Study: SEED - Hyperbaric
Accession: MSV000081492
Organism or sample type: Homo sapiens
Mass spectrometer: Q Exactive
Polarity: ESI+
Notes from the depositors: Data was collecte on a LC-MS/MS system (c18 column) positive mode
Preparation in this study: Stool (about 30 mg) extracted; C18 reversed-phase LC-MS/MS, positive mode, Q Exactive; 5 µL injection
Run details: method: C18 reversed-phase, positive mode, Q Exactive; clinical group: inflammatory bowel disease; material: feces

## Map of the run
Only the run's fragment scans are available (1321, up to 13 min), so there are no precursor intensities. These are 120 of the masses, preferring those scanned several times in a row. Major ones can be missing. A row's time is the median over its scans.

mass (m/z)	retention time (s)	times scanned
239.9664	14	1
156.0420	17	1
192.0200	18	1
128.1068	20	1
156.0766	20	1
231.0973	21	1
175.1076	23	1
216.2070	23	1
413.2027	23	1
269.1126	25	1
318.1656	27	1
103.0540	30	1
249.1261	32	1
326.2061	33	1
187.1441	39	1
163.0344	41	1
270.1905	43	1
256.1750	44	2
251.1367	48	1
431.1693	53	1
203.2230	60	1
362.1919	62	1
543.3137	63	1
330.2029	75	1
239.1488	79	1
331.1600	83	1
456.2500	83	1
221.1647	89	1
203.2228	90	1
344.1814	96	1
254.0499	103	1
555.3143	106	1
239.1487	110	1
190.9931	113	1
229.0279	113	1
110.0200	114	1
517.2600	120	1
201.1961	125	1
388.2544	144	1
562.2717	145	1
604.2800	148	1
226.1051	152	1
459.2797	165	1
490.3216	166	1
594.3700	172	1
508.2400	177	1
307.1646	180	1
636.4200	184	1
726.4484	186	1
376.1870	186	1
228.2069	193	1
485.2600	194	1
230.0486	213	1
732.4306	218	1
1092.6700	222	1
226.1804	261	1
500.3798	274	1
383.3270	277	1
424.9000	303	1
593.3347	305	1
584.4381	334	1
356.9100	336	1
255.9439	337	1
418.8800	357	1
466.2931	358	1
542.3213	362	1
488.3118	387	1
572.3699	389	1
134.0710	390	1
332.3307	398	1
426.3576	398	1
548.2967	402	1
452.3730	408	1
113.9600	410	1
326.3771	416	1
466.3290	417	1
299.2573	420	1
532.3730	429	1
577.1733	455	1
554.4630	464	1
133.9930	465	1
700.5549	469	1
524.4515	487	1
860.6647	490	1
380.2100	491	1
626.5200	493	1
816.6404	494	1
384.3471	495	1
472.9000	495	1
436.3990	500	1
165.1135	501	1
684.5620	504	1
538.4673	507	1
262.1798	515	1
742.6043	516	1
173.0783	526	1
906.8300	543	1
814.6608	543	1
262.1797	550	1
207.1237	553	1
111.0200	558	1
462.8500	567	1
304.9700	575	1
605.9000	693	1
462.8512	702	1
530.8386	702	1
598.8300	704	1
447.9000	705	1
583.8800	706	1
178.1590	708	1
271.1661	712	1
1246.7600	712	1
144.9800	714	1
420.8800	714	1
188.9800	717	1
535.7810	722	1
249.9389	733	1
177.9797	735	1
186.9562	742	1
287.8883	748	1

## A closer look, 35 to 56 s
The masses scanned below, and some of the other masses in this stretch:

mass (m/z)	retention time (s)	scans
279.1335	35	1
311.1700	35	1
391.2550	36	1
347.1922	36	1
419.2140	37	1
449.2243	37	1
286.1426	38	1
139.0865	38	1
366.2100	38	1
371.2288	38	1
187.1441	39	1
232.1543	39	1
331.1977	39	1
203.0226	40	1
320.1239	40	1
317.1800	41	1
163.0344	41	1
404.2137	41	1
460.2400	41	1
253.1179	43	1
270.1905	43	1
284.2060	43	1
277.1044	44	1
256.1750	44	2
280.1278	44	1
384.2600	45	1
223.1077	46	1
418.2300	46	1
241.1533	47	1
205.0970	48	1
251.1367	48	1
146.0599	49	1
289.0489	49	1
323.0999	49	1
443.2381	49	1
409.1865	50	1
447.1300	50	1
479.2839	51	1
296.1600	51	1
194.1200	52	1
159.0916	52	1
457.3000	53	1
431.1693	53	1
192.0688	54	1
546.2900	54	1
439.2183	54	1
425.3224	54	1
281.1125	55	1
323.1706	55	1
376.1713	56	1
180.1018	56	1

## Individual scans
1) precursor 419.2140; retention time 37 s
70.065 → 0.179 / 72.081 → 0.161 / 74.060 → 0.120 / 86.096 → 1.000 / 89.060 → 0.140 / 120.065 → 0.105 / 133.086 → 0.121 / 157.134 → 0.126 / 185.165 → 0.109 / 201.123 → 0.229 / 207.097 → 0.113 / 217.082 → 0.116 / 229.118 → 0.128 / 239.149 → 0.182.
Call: Ion C17H31N4O8+, likely [M+H]+ of C17H30N4O8; structure open. Estimated probability 0.92.
Assigned peaks:
70.065 C4H8N+
72.081 C4H10N+
74.060 C3H8NO+
86.096 C5H12N+
89.060 C4H9O2+
120.065 C4H10NO3+
133.086 C6H13O3+
157.134 C8H17N2O+
185.165 C10H21N2O+
201.123 C9H17N2O3+
207.097 C7H15N2O5+
217.082 C8H13N2O5+
229.118 C10H17N2O4+ (C7H14N2O4 lost)
239.149 C10H23O6+ (C7H8N4O2 lost)

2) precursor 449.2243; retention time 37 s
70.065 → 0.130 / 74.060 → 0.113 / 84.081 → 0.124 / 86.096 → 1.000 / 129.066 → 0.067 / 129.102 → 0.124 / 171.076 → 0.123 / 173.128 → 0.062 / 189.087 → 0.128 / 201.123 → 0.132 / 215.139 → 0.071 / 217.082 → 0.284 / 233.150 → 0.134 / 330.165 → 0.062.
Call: Ion C18H33N4O9+, likely [M+H]+ of C18H32N4O9; structure open. Estimated probability 0.97. Likely class: Polypeptides.
Assigned peaks:
70.065 C4H8N+
74.060 C3H8NO+
84.081 C5H10N+
86.096 C5H12N+
129.066 C5H9N2O2+
129.102 C6H13N2O+
171.076 C7H11N2O3+
173.128 C8H17N2O2+
189.087 C7H13N2O4+
201.123 C9H17N2O3+
215.139 C10H19N2O3+
217.082 C8H13N2O5+
233.150 C10H21N2O4+
330.165 C14H24N3O6+ (C4H9NO3 lost)

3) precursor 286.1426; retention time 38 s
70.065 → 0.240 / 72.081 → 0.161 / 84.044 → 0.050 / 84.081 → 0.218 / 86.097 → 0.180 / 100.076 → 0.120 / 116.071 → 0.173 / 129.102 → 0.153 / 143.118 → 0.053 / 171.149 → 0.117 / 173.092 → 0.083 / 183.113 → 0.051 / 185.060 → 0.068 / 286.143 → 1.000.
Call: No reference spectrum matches. Ranked ion formulas (unconfirmed): C17H20NO3+, score 0.39. By mass alone: 171.149 C9H19N2O+, 143.118 C7H15N2O+, 129.102 C6H13N2O+, 116.071 C5H10NO2+, 100.076 C5H10NO+, 86.097 C5H12N+, 84.081 C5H10N+, 84.044 C4H6NO+, 72.081 C4H10N+, 70.065 C4H8N+. Often a marker: 86.097 (leucine or isoleucine immonium), 84.081 (lysine or pipecolate immonium), 84.044 (glutamate or glutamine fragment); isomers are possible.

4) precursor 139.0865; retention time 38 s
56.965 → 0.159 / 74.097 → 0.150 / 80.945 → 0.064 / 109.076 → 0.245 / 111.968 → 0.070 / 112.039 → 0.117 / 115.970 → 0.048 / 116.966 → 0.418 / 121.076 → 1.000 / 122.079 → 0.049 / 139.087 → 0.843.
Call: Ion C7H11N2O+, likely [M+H]+ of C7H10N2O; structure open. Estimated probability 0.82.
Assigned peaks:
109.076 C6H9N2+ (CH2O lost)
121.076 C7H9N2+ (H2O lost)
139.087 precursor
Structure candidates for C7H10N2O [M+H]+, most likely first:
3-(2-methyl-1H-imidazol-5-yl)prop-2-en-1-ol, Cc1ncc(C=CCO)[nH]1 (0.08)
3-(5-methyl-1H-imidazol-4-yl)prop-2-en-1-ol, Cc1[nH]cnc1C=CCO (0.07)
none of these (0.85)

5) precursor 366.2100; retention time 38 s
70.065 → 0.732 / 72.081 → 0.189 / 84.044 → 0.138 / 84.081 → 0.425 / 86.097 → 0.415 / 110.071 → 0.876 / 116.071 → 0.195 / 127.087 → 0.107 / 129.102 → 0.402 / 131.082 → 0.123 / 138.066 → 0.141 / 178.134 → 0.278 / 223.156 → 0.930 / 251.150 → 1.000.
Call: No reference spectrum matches. No confident formula. By mass alone: 138.066 C6H8N3O+, 131.082 C5H11N2O2+, 129.102 C6H13N2O+, 127.087 C6H11N2O+, 116.071 C5H10NO2+, 110.071 C5H8N3+, 86.097 C5H12N+, 84.081 C5H10N+, 84.044 C4H6NO+, 72.081 C4H10N+, 70.065 C4H8N+. Often a marker: 110.071 (histidine immonium), 86.097 (leucine or isoleucine immonium), 84.081 (lysine or pipecolate immonium); isomers are possible.

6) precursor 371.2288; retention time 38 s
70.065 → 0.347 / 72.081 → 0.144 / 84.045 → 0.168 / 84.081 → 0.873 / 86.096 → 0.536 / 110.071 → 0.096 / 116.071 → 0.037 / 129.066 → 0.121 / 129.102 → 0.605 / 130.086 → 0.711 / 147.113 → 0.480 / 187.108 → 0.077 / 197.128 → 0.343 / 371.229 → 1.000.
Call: Level 3: related to the [M+H]+ ion of PyroGlu-Pro-Lys, NCCCCC(NC(=O)C1CCCN1C(=O)C1CCC(=O)N1)C(=O)O, with +CH4 (+16.0313 Da). (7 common, 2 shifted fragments) So [M+H]+ of C17H30N4O5. The scaffold is a hypothesis.
Assigned peaks:
70.065 C4H8N+
84.045 C4H6NO+
84.081 C5H10N+
86.096 C5H12N+
129.102 C6H13N2O+
130.086 C6H12NO2+
147.113 C6H15N2O2+
197.128 C10H17N2O2+ (C7H14N2O3 lost)
371.229 precursor

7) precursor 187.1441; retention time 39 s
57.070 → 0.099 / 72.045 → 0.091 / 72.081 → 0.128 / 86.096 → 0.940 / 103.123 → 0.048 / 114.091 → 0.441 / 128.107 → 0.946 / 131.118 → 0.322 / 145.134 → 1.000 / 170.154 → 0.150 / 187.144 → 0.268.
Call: N-(5-acetamidopentyl)acetamide, C9H18N2O2, [M+H]+, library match (level 2). SMILES CC(=O)NCCCCCNC(C)=O. Class: Organic acids and derivatives / Carboxylic acids and derivatives.
Assigned peaks:
72.045 C3H6NO+ (C6H13NO lost)
72.081 C4H10N+ (C5H9NO2 lost)
86.096 C5H12N+ (C4H7NO2 lost)
103.123 C5H15N2+ (C4H4O2 lost)
114.091 C6H12NO+ (*CCCCNC(C)=O)
128.107 C7H14NO+ (*CCCCCNC(C)=O)
131.118 C6H15N2O+ (C3H4O lost)
145.134 C7H17N2O+ (C2H2O lost)
187.144 precursor

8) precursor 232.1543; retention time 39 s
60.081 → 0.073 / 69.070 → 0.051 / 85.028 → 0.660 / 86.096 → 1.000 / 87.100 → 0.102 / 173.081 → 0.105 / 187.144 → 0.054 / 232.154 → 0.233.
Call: acylcarnitine; CAR 4:0; C11H21NO4; [M+H]+.
Assigned peaks:
60.081 C3H10N+ (C8H12O4 lost)
69.070 C5H9+ (C6H13NO4 lost)
85.028 C4H5O2+ (C7H17NO2 lost)
86.096 C5H12N+ (C6H10O4 lost)
173.081 C8H13O4+ (C3H9N lost)
232.154 precursor

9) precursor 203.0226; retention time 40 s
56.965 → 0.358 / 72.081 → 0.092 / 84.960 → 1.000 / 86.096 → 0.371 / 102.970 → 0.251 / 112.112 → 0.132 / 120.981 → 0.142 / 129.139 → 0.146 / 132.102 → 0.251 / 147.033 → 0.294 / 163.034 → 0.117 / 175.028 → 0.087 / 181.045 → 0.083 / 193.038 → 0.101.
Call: Likely calcium adduct ion: CaC6H11O5+. Estimated probability 0.56.

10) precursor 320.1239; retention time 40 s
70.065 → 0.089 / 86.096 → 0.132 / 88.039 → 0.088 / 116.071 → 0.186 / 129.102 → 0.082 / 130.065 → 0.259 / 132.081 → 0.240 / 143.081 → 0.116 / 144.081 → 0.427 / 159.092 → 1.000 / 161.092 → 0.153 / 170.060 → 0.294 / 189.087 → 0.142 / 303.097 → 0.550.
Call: [M+H]+ of C15H17N3O5; probably Tryptophyl-Aspartate, NC(Cc1c[nH]c2ccccc12)C(=O)NC(CC(=O)O)C(=O)O or a near isomer. Estimated probability 0.71. Likely class: Carboxylic acids and derivatives.
Assigned peaks:
70.065 C4H8N+
86.096 C5H12N+
88.039 C3H6NO2+
116.071 C5H10NO2+
129.102 C6H13N2O+ (C9H5NO4 lost)
130.065 C9H8N+ (C6H10N2O5 lost)
132.081 C9H10N+ (C6H8N2O5 lost)
143.081 C6H11N2O2+ (C9H7NO3 lost)
144.081 C10H10N+ (C5H8N2O5 lost)
159.092 C10H11N2+ (C5H7NO5 lost)
161.092 C6H13N2O3+ (C9H5NO2 lost)
170.060 C11H8NO+ (C4H10N2O4 lost)
189.087 C7H13N2O4+ (C8H5NO lost)
303.097 C15H15N2O5+ (NH3 lost)

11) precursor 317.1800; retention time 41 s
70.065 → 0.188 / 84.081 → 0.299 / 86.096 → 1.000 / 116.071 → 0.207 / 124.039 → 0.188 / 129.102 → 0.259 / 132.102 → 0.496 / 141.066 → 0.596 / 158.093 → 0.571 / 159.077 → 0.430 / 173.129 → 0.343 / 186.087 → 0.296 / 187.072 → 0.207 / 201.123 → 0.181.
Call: Ion C13H25N4O5+, likely [M+H]+ of C13H24N4O5; structure open. Estimated probability 0.99. Likely class: Polypeptides.
Assigned peaks:
70.065 C4H8N+
84.081 C5H10N+
86.096 C5H12N+
116.071 C5H10NO2+
124.039 C6H6NO2+ (C7H19N3O3 lost)
129.102 C6H13N2O+ (C7H12N2O4 lost)
132.102 C6H14NO2+ (C7H11N3O3 lost)
141.066 C6H9N2O2+ (C7H16N2O3 lost)
158.093 C6H12N3O2+ (C7H13NO3 lost)
159.077 C6H11N2O3+ (C7H14N2O2 lost)
173.129 C8H17N2O2+ (C5H8N2O3 lost)
186.087 C7H12N3O3+ (C6H13NO2 lost)
187.072 C7H11N2O4+ (C6H14N2O lost)
201.123 C9H17N2O3+ (C4H8N2O2 lost)
Structure candidates for C13H24N4O5 [M+H]+, most likely first:
Asn-Ala-Ile, CCC(C)C(NC(=O)C(C)NC(=O)C(N)CC(N)=O)C(=O)O (0.11)
Asn-Ala-Leu, CC(C)CC(NC(=O)C(C)NC(=O)C(N)CC(N)=O)C(=O)O (0.11)
none of these (0.78)

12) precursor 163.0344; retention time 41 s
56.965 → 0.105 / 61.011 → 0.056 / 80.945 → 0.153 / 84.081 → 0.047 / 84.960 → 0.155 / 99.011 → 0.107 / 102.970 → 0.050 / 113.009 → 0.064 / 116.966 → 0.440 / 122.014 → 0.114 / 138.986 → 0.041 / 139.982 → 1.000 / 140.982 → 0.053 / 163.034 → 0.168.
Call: Reads as inorganic or metal-containing ion. Estimated probability 0.80.

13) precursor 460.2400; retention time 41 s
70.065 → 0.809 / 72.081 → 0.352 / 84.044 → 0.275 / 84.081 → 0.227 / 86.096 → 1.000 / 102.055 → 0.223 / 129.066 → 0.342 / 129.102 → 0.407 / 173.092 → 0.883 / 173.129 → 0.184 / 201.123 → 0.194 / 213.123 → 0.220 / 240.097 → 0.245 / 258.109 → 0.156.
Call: Ion C19H34N5O8+, likely [M+H]+ of C19H33N5O8; structure open. Estimated probability 0.89.
Assigned peaks:
70.065 C4H8N+
72.081 C4H10N+
84.044 C4H6NO+
84.081 C5H10N+
86.096 C5H12N+
102.055 C4H8NO2+
129.066 C5H9N2O2+
129.102 C6H13N2O+
173.092 C7H13N2O3+
173.129 C8H17N2O2+
201.123 C9H17N2O3+
213.123 C10H17N2O3+
240.097 C10H14N3O4+
258.109 C10H16N3O5+

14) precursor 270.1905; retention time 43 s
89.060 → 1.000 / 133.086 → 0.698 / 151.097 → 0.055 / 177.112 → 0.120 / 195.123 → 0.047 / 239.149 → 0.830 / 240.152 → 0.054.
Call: Ion C11H28NO6+, likely [M+NH4]+ of C11H24O6; structure open. Estimated probability 0.74.
Assigned peaks:
89.060 C4H9O2+
133.086 C6H13O3+
151.097 C6H15O4+ (C5H13NO2 lost)
177.112 C8H17O4+
195.123 C8H19O5+ (C3H9NO lost)
239.149 C10H23O6+ (CH5N lost)
Structure candidates for C11H24O6 [M+NH4]+, most likely first:
2-[2-[2-[2-(ethoxymethoxy)ethoxy]ethoxy]ethoxy]ethanol, CCOCOCCOCCOCCOCCO (0.32)
2,5,8,11,14-Pentaoxahexadecan-16-ol, COCCOCCOCCOCCOCCO (0.11)
none of these (0.57)

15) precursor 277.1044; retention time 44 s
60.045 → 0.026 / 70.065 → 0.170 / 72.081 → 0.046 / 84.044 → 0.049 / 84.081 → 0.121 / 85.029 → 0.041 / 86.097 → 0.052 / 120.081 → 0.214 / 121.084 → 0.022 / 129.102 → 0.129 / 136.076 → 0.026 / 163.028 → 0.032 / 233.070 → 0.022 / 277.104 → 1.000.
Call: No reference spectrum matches. Ranked ion formulas (unconfirmed): C11H13N6O3+, score 0.29. By mass alone: 136.076 C8H10NO+, 129.102 C6H13N2O+, 120.081 C8H10N+, 86.097 C5H12N+, 85.029 C4H5O2+, 84.081 C5H10N+, 84.044 C4H6NO+, 72.081 C4H10N+, 70.065 C4H8N+, 60.045 C2H6NO+. Often a marker: 120.081 (phenylalanine immonium), 86.097 (leucine or isoleucine immonium), 84.081 (lysine or pipecolate immonium); isomers are possible.

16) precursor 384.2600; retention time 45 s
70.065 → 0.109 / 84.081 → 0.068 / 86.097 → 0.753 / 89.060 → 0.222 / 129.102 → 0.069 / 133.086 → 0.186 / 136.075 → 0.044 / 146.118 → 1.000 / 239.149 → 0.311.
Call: Tentative composition C17H38NO8+. Estimated probability 0.68.
Assigned peaks:
70.065 C4H8N+
84.081 C5H10N+
86.097 C5H12N+
89.060 C4H9O2+
133.086 C6H13O3+
136.075 C8H10NO+
146.118 C7H16NO2+
239.149 C10H23O6+ (C7H15NO2 lost)

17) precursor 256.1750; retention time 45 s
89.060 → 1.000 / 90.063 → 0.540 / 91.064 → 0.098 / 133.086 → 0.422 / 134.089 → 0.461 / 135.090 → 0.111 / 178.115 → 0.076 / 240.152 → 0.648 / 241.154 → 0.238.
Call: The ion is C10H26NO6+. Another ion of the same compound would help confirm this.

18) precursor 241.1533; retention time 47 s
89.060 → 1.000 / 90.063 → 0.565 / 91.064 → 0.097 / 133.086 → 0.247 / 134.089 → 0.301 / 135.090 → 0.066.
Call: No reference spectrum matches. No confident formula. By mass alone: 133.086 C6H13O3+, 89.060 C4H9O2+. Often a marker: 133.086 (polyethylene glycol unit), 89.060 (polyethylene glycol unit); isomers are possible.

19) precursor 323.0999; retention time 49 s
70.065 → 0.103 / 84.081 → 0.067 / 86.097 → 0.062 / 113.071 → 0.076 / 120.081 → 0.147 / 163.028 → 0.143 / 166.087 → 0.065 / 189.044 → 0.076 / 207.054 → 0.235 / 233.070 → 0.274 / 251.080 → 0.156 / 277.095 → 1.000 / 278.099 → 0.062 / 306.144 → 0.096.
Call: Reads as metal adduct ion. Estimated probability 0.51.

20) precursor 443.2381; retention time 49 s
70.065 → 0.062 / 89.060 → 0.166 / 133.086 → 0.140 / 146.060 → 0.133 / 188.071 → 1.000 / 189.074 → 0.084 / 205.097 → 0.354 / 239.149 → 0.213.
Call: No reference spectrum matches. Ranked ion formulas (unconfirmed): C21H35N2O8+, score 0.47. By mass alone: 133.086 C6H13O3+, 89.060 C4H9O2+, 70.065 C4H8N+. Often a marker: 89.060 (polyethylene glycol unit); isomers are possible.

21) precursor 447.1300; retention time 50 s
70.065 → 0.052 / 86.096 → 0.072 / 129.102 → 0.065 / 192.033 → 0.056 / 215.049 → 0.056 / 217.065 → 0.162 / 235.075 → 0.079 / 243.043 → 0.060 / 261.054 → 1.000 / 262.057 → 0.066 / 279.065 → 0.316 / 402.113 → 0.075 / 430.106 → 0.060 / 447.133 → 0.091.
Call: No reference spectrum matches. No confident formula. By mass alone: 129.102 C6H13N2O+, 86.096 C5H12N+, 70.065 C4H8N+.

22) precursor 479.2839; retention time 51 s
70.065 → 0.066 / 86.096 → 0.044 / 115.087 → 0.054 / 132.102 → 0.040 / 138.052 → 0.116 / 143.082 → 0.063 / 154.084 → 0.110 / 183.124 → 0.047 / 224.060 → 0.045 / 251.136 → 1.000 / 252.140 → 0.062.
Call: The ion is C22H40N4NaO6+. A better scan would help confirm this. Estimated probability 0.92.
Assigned peaks:
70.065 C4H8N+
86.096 C5H12N+
115.087 C5H11N2O+
132.102 C6H14NO2+
138.052 C5H9NNaO2+
143.082 C6H11N2O2+
154.084 C6H13NNaO2+
183.124 C8H15N4O+
251.136 C11H20N2NaO3+

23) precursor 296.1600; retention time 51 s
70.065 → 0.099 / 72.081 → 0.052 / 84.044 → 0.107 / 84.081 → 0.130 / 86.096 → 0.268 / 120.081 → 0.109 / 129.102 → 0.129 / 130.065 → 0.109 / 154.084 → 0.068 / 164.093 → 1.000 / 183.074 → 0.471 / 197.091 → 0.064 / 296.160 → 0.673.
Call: Tentative composition C14H22N3O4+. The call may need more than this one scan.

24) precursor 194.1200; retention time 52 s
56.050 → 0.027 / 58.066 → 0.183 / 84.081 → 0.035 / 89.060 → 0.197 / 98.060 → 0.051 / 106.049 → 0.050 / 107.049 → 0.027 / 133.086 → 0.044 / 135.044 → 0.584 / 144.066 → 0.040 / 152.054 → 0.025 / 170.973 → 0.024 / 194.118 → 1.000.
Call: Ion C11H16NO2+, likely [M+H]+ of C11H15NO2; structure open. Estimated probability 0.82.
Assigned peaks:
56.050 C3H6N+ (C8H10O2 lost)
58.066 C3H8N+ (C8H8O2 lost)
84.081 C5H10N+ (C6H6O2 lost)
98.060 C5H8NO+ (C6H8O lost)
107.049 C7H7O+ (C4H9NO lost)
135.044 C8H7O2+ (C3H9N lost)
194.118 precursor
Structure candidates for C11H15NO2 [M+H]+, most likely first:
Butyl 4-aminobenzoate, CCCCOC(=O)c1ccc(N)cc1 (0.20)
pentyl pyridine-4-carboxylate, CCCCCOC(=O)c1ccncc1 (0.04)
none of these (0.76)

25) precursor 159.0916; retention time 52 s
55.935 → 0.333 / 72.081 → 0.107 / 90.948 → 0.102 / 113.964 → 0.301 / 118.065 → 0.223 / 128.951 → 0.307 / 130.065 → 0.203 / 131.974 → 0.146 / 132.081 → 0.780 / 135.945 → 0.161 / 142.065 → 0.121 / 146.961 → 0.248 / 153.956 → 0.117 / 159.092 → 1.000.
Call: The ion is C10H11N2+.

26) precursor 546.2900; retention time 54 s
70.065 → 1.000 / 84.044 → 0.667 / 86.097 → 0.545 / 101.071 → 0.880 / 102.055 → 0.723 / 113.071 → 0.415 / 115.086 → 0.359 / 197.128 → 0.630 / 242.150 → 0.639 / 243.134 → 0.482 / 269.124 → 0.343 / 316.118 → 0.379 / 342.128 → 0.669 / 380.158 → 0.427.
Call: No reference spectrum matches. No confident formula. By mass alone: 115.086 C5H11N2O+, 113.071 C5H9N2O+, 102.055 C4H8NO2+, 101.071 C4H9N2O+, 86.097 C5H12N+, 84.044 C4H6NO+, 70.065 C4H8N+. Often a marker: 86.097 (leucine or isoleucine immonium), 84.044 (glutamate or glutamine fragment), 70.065 (proline immonium); isomers are possible.

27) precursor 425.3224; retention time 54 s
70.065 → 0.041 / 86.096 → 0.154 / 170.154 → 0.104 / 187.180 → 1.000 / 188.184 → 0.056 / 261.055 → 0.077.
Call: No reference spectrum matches. Ranked ion formulas (unconfirmed): C20H45N2O7+, score 0.10. By mass alone: 170.154 C10H20NO+, 86.096 C5H12N+. Often a marker: 86.096 (leucine or isoleucine immonium); isomers are possible.

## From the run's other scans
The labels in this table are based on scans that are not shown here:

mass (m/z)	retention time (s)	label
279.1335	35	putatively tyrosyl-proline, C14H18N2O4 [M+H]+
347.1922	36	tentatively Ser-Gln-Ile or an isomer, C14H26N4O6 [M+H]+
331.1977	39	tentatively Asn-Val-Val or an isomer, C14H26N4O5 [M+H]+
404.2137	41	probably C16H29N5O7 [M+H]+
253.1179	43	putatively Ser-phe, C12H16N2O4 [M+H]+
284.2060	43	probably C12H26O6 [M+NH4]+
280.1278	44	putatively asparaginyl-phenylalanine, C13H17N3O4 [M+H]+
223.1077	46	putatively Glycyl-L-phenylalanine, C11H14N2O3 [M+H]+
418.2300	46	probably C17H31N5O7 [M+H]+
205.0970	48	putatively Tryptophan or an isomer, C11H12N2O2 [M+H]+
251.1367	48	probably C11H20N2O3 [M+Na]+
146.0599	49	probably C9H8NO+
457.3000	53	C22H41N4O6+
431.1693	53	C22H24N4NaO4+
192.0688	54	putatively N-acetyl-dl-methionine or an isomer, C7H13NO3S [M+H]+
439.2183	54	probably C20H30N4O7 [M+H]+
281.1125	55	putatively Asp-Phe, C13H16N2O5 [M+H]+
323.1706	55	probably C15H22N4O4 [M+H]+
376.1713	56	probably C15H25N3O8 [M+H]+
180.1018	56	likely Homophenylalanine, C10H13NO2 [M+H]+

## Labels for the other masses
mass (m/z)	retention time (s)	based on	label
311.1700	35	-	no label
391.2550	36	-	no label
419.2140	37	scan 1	probably C17H30N4O8 [M+H]+
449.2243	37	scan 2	probably C18H32N4O9 [M+H]+
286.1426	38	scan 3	no label
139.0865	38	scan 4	probably C7H10N2O [M+H]+
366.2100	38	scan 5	no label
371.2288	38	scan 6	probably C17H30N4O5 [M+H]+
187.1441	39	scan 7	putatively N-(5-acetamidopentyl)acetamide, C9H18N2O2 [M+H]+
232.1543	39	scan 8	CAR 4:0, C11H21NO4 [M+H]+
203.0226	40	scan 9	probably a calcium adduct ion
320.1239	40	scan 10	likely Tryptophyl-Aspartate or an isomer, C15H17N3O5 [M+H]+
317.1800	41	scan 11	probably C13H24N4O5 [M+H]+
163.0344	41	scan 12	probably an inorganic or metal-containing ion
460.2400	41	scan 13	probably C19H33N5O8 [M+H]+
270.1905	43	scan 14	probably C11H24O6 [M+NH4]+
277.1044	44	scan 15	no label
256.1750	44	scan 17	probably C10H26NO6+
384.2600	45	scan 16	tentatively C17H38NO8+
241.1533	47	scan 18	no label
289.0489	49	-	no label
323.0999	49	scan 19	probably a metal adduct ion
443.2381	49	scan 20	no label
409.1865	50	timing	probably [2M+H]+ of the molecule that gives 205.0970 (putatively Tryptophan or an isomer)
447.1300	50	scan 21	no label
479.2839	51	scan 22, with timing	probably [2M+Na]+ of the molecule that gives 251.1367 (C11H20N2O3)
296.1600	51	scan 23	tentatively C14H22N3O4+
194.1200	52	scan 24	probably C11H15NO2 [M+H]+
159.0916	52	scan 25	probably C10H11N2+
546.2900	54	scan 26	no label
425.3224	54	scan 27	no label

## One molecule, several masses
- At 48 s, 2 masses probably come from one molecule, putatively Tryptophan or an isomer (C11H12N2O2): 205.0970 [M+H]+ and 409.1865 [2M+H]+.
- At 48 s, 2 masses probably come from one molecule, C11H20N2O3: 251.1367 [M+Na]+ and 479.2839 [2M+Na]+.